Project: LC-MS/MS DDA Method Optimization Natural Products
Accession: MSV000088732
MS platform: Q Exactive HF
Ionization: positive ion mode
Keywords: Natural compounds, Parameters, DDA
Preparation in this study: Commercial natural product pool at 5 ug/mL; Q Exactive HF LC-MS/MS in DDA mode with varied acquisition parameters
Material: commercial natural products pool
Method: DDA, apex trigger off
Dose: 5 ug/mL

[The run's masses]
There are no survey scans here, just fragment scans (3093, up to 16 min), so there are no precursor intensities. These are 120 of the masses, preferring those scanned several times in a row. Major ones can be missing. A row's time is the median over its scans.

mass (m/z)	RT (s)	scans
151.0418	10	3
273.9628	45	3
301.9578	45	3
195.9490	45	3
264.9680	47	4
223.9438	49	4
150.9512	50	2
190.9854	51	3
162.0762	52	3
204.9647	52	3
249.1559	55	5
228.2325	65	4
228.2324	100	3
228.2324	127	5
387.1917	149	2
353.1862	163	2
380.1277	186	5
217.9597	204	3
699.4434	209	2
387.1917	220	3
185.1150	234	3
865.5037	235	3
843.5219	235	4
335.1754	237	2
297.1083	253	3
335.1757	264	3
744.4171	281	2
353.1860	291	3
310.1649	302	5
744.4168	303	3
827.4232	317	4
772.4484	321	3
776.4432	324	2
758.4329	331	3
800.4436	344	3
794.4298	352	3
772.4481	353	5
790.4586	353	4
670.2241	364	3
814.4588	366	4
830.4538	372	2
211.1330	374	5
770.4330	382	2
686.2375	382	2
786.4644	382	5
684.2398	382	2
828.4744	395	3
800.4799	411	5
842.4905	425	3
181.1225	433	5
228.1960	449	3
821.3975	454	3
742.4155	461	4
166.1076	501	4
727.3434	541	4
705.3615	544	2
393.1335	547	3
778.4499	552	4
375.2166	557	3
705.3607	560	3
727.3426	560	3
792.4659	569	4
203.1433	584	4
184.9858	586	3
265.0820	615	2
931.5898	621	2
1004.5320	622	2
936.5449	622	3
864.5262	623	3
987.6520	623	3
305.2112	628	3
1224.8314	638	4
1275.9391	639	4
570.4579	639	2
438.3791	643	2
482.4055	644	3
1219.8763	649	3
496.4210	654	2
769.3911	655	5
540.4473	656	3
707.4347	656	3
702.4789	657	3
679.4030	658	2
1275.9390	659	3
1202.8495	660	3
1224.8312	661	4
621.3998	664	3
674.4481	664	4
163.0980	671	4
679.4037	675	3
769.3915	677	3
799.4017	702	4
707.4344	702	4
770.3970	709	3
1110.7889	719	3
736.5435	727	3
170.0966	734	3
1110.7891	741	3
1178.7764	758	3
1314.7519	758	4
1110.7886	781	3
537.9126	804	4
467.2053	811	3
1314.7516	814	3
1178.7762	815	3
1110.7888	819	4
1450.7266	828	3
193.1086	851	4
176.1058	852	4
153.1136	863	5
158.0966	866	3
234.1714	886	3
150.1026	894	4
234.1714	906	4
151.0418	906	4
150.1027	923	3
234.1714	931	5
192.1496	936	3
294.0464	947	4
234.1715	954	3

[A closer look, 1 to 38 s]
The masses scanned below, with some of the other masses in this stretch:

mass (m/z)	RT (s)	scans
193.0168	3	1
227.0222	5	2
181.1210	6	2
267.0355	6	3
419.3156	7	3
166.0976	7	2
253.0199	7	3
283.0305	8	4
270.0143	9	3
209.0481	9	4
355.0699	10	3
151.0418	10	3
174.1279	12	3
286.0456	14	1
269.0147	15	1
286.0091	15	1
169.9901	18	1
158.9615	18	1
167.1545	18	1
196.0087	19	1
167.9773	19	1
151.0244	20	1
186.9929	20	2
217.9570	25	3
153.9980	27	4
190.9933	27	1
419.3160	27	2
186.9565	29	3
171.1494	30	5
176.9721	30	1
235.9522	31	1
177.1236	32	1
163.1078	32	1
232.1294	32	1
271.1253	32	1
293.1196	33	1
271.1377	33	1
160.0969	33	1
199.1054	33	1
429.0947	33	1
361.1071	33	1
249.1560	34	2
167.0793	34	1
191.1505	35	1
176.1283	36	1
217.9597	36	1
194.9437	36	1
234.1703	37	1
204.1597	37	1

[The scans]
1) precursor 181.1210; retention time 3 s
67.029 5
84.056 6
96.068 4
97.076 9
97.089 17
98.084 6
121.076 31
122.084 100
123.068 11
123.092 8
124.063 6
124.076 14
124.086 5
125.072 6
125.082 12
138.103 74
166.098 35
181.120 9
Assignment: Fragments with one fitting formula: 166.098 C8H12N3O+, 138.103 C7H12N3+, 125.082 C5H9N4+, 124.076 C7H10NO+, 123.092 C7H11N2+, 121.076 C7H9N2+, 84.056 C3H6N3+.

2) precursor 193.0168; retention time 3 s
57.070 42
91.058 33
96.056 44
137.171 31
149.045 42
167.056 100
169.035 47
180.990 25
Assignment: Likely siloxane background ion.

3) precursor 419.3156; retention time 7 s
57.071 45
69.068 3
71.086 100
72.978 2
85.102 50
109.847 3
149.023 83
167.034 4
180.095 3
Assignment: Ion C26H43O4+, likely [M+H]+ of C26H42O4; structure open. Likely class: Benzene and substituted derivatives.
Fragment ions:
  57.071 = C4H9+
  71.086 = C5H11+
  85.102 = C6H13+
  149.023 = C8H5O3+
  167.034 = C8H7O4+

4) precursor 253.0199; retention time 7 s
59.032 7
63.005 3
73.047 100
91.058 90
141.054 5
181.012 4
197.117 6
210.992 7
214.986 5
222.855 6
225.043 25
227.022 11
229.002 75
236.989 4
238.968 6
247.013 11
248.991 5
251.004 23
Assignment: Likely iron adduct ion: FeC7H17O4S+.

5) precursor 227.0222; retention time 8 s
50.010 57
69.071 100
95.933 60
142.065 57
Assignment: Likely siloxane background ion. A better scan would help confirm this.

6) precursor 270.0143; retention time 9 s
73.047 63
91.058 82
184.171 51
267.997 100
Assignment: Likely siloxane background ion. A better scan would help confirm this.

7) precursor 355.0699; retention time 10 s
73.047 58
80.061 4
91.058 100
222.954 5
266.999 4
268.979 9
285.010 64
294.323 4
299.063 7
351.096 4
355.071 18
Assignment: Likely siloxane background ion.

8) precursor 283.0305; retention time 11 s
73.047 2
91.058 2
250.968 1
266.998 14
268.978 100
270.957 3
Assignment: Likely inorganic or metal-containing ion.

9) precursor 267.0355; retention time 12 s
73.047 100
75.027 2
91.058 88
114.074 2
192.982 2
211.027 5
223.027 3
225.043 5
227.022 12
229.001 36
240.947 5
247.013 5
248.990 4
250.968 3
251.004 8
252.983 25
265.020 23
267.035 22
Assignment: Likely metal adduct ion. A better scan would help confirm this.

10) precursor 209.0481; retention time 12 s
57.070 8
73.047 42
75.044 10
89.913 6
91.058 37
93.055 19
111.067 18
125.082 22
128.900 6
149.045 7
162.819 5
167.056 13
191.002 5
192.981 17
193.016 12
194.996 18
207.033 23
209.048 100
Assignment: Likely metal adduct ion.

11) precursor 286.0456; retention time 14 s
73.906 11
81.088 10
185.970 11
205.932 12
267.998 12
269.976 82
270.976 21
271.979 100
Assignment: Likely inorganic or metal-containing ion. A better scan would help confirm this.

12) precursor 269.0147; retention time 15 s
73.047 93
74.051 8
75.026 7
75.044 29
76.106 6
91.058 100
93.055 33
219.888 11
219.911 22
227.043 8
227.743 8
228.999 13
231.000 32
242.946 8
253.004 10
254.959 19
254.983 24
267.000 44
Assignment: Unassigned.

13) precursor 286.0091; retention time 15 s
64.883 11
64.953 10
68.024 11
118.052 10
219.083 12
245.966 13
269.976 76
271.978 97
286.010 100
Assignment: Likely inorganic or metal-containing ion.

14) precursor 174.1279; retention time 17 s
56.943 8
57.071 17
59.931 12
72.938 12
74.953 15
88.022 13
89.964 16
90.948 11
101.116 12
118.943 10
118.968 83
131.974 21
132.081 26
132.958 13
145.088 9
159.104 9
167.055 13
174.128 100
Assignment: Tentative composition C12H16N+. Some main peaks are unassigned, so the spectrum may be mixed.

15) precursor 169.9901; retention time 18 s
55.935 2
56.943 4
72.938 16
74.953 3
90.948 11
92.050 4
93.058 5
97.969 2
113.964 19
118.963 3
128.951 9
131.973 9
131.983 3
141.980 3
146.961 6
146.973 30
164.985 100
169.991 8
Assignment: Likely inorganic or metal-containing ion.

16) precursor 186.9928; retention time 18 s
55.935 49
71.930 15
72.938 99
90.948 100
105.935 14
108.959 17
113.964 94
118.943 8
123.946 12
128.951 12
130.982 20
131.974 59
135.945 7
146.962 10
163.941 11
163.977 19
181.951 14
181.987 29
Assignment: Likely inorganic or metal-containing ion.

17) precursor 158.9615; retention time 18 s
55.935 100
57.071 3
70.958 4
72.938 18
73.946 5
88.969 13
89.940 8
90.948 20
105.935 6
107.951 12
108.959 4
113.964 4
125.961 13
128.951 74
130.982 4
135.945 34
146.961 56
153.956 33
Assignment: Likely salt cluster ion.

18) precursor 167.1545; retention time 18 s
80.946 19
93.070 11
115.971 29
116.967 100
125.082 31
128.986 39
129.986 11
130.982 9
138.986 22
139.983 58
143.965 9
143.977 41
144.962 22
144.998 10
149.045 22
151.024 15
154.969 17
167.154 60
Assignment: Tentative composition C10H19N2+. This spectrum alone may not be enough to confirm it. Some main peaks are unassigned, so the spectrum may be mixed.

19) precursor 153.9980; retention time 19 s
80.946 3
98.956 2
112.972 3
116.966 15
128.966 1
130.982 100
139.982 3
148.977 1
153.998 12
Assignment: Likely inorganic or metal-containing ion.

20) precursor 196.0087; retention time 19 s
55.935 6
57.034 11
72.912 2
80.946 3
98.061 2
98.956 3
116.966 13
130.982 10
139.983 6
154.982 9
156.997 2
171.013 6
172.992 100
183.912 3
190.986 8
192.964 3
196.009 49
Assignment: Likely inorganic or metal-containing ion.

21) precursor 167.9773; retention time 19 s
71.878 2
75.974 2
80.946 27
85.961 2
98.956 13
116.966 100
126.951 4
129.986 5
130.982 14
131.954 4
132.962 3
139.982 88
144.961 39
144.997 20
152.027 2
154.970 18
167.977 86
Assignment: Likely inorganic or metal-containing ion.

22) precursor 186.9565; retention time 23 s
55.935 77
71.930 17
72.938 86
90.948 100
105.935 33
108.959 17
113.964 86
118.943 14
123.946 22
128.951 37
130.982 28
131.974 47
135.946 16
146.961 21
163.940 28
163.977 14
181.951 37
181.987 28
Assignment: Likely inorganic or metal-containing ion.

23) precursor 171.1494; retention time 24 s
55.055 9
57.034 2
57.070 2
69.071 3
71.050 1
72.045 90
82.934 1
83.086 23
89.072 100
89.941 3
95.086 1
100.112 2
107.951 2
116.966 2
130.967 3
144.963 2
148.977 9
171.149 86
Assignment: Ion C9H19N2O+, likely [M+H]+ of C9H18N2O; structure open.
Fragment ions:
  55.055 = C4H7+ loss of C5H12N2O
  72.045 = C3H6NO+ loss of C6H13N
  83.086 = C6H11+ loss of C3H8N2O
  89.072 = C3H9N2O+ loss of C6H10
  171.149 = C9H19N2O+ (precursor)
Chance of each structure for C9H18N2O [M+H]+:
  3-Cyclohexyl-1,1-dimethylurea, CN(C)C(=O)NC1CCCCC1: 0.14
  something else: 0.86

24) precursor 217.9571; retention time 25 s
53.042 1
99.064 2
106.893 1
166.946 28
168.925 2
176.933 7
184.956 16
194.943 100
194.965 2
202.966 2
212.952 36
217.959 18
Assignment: Likely inorganic or metal-containing ion.

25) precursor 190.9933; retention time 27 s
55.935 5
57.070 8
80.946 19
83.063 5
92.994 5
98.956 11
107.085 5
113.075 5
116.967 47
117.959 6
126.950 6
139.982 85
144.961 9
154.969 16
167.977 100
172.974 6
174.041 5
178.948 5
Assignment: Likely inorganic or metal-containing ion.

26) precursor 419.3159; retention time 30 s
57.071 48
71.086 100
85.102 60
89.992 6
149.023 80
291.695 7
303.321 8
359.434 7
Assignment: Ion C26H43O4+, likely [M+H]+ of C26H42O4; structure open. Likely class: Benzene and substituted derivatives.
Fragment ions:
  57.071 = C4H9+
  71.086 = C5H11+
  85.102 = C6H13+
  149.023 = C8H5O3+

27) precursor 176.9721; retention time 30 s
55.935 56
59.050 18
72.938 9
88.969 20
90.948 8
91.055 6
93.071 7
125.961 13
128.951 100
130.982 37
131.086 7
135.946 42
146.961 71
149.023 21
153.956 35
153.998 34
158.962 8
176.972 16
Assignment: Likely inorganic or metal-containing ion.

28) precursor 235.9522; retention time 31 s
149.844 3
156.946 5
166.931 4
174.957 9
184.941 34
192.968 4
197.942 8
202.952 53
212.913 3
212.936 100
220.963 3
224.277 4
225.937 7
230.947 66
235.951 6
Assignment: Likely inorganic or metal-containing ion.

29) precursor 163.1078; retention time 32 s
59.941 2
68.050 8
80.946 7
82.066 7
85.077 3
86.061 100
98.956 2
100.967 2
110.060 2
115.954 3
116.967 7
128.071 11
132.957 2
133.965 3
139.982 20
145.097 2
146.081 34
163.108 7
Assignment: Ion C6H15N2O3+, likely [M+H]+ of C6H14N2O3; structure open. Likely class: Carboxylic acids and derivatives.
Fragment ions:
  68.050 = C4H6N+
  82.066 = C5H8N+
  86.061 = C4H8NO+ loss of C2H7NO2
  128.071 = C6H10NO2+ loss of H2O + NH3
  146.081 = C6H12NO3+ loss of NH3
  163.108 = C6H15N2O3+ (precursor)

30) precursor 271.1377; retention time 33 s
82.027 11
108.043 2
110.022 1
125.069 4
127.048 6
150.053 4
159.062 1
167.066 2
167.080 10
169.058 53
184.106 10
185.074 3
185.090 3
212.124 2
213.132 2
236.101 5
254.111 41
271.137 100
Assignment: Likely Negamycin, CN(CC(=O)O)NC(=O)CC(N)CC(O)CN (C9H20N4O4, [M+Na]+). Likely class: Carboxylic acids and derivatives.
Fragment ions:
  82.027 = C2H5NNaO+ loss of C7H15N3O3
  125.069 = C4H10N2NaO+ loss of C5H10N2O3
  127.048 = C3H8N2NaO2+ loss of C6H12N2O2
  150.053 = C6H9NNaO2+ loss of C3H11N3O2
  167.080 = C6H12N2NaO2+ loss of C3H8N2O2
  169.058 = C5H10N2NaO3+ loss of C4H10N2O
  184.106 = C6H15N3NaO2+ loss of C3H5NO2
  185.090 = C6H14N2NaO3+ loss of C3H6N2O
  254.111 = C9H17N3NaO4+ loss of NH3
  271.137 = C9H20N4NaO4+ (precursor)
Chance of each structure for C9H20N4O4 [M+Na]+:
  Negamycin, CN(CC(=O)O)NC(=O)CC(N)CC(O)CN: 0.76
  something else: 0.24

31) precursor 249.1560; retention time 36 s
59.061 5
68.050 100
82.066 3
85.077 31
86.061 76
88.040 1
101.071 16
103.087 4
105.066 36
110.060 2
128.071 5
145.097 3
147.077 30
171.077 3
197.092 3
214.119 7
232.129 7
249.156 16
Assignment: Appears at about the same time as scan 30, and the two masses fit one molecule, C9H20N4O4, as [M+Na]+ there and [M+H]+ here. Putatively Negamycin (C9H20N4O4, [M+H]+): CN(CC(=O)O)NC(=O)CC(N)CC(O)CN. Class: Organic acids and derivatives / Carboxylic acids and derivatives.
Fragment ions:
  59.061 = C2H7N2+ loss of C7H14N2O4
  68.050 = C4H6N+ loss of C5H15N3O4
  85.077 = C4H9N2+ loss of C5H12N2O4
  86.061 = C4H8NO+ loss of C5H13N3O3
  101.071 = C4H9N2O+ loss of C5H12N2O3
  103.087 = C4H11N2O+ (*C(N)CC(O)CN)
  105.066 = C3H9N2O2+ loss of C6H12N2O2
  128.071 = C6H10NO2+ loss of C3H11N3O2
  145.097 = C6H13N2O2+ (*C(=O)CC(N)CC(O)CN)
  147.077 = C5H11N2O3+ (*CC(=O)NN(C)CC(=O)O)
  171.077 = C7H11N2O3+
  214.119 = C9H16N3O3+ loss of H2O + NH3
  232.129 = C9H18N3O4+ loss of NH3
  249.156 = C9H21N4O4+ (precursor)

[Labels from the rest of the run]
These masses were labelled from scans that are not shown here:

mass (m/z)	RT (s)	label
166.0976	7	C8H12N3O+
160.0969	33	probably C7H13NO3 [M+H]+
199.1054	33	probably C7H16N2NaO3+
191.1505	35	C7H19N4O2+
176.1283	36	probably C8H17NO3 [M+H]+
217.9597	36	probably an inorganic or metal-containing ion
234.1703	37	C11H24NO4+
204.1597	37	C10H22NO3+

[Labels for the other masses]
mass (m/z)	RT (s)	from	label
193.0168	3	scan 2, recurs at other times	probably a siloxane background ion (perhaps background, or a peak's tail)
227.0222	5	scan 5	probably a siloxane background ion
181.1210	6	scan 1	not assigned
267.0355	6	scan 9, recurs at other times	probably a metal adduct ion (perhaps background, or a peak's tail)
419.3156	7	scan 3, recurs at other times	probably C26H42O4 [M+H]+ (perhaps background, or a peak's tail)
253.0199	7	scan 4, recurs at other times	probably an iron adduct ion (perhaps background, or a peak's tail)
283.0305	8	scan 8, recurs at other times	probably an inorganic or metal-containing ion (perhaps background, or a peak's tail)
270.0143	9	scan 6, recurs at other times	probably a siloxane background ion (perhaps background, or a peak's tail)
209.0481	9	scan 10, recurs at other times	probably a metal adduct ion (perhaps background, or a peak's tail)
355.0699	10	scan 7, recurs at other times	probably a siloxane background ion (perhaps background, or a peak's tail)
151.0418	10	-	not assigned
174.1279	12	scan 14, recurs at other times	tentatively C12H16N+ (the spectrum may be mixed) (perhaps background, or a peak's tail)
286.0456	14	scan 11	probably an inorganic or metal-containing ion
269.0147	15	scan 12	not assigned
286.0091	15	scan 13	probably an inorganic or metal-containing ion
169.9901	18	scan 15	probably an inorganic or metal-containing ion
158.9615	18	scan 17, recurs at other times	probably a salt cluster ion (perhaps background, or a peak's tail)
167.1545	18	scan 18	tentatively C10H19N2+ (the spectrum may be mixed)
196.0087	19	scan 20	probably an inorganic or metal-containing ion
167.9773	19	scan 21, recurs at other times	probably an inorganic or metal-containing ion (perhaps background, or a peak's tail)
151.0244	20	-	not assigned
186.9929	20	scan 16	probably an inorganic or metal-containing ion
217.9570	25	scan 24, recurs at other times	probably an inorganic or metal-containing ion (perhaps background, or a peak's tail)
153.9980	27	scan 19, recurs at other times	probably an inorganic or metal-containing ion (perhaps background, or a peak's tail)
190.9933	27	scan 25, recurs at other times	probably an inorganic or metal-containing ion (perhaps background, or a peak's tail)
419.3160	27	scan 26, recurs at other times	probably C26H42O4 [M+H]+ (perhaps background, or a peak's tail)
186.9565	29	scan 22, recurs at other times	probably an inorganic or metal-containing ion (perhaps background, or a peak's tail)
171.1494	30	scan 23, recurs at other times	probably C9H18N2O [M+H]+ (perhaps background, or a peak's tail)
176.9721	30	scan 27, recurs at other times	probably an inorganic or metal-containing ion (perhaps background, or a peak's tail)
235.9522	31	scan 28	probably an inorganic or metal-containing ion
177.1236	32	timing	probably [M+NH4]+ of the molecule that gives 160.0969 (C7H13NO3)
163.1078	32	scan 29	probably C6H14N2O3 [M+H]+
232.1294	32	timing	probably [M+H-NH3]+ of the molecule that gives 249.1560 (putatively Negamycin)
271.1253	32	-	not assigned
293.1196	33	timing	probably [M+2Na-H]+ of the molecule that gives 249.1560 (putatively Negamycin)
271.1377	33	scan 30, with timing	probably [M+Na]+ of the molecule that gives 249.1560 (putatively Negamycin)
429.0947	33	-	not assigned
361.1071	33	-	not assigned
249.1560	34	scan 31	putatively Negamycin, C9H20N4O4 [M+H]+
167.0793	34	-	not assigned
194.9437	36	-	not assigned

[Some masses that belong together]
- At 33 s, 2 masses probably come from one molecule, C7H13NO3: 160.0969 [M+H]+ and 177.1236 [M+NH4]+.
- At 34 s, 4 masses probably come from one molecule, putatively Negamycin (C9H20N4O4): 249.1560 [M+H]+, 271.1377 [M+Na]+, 293.1196 [M+2Na-H]+ and 232.1294 [M+H-NH3]+.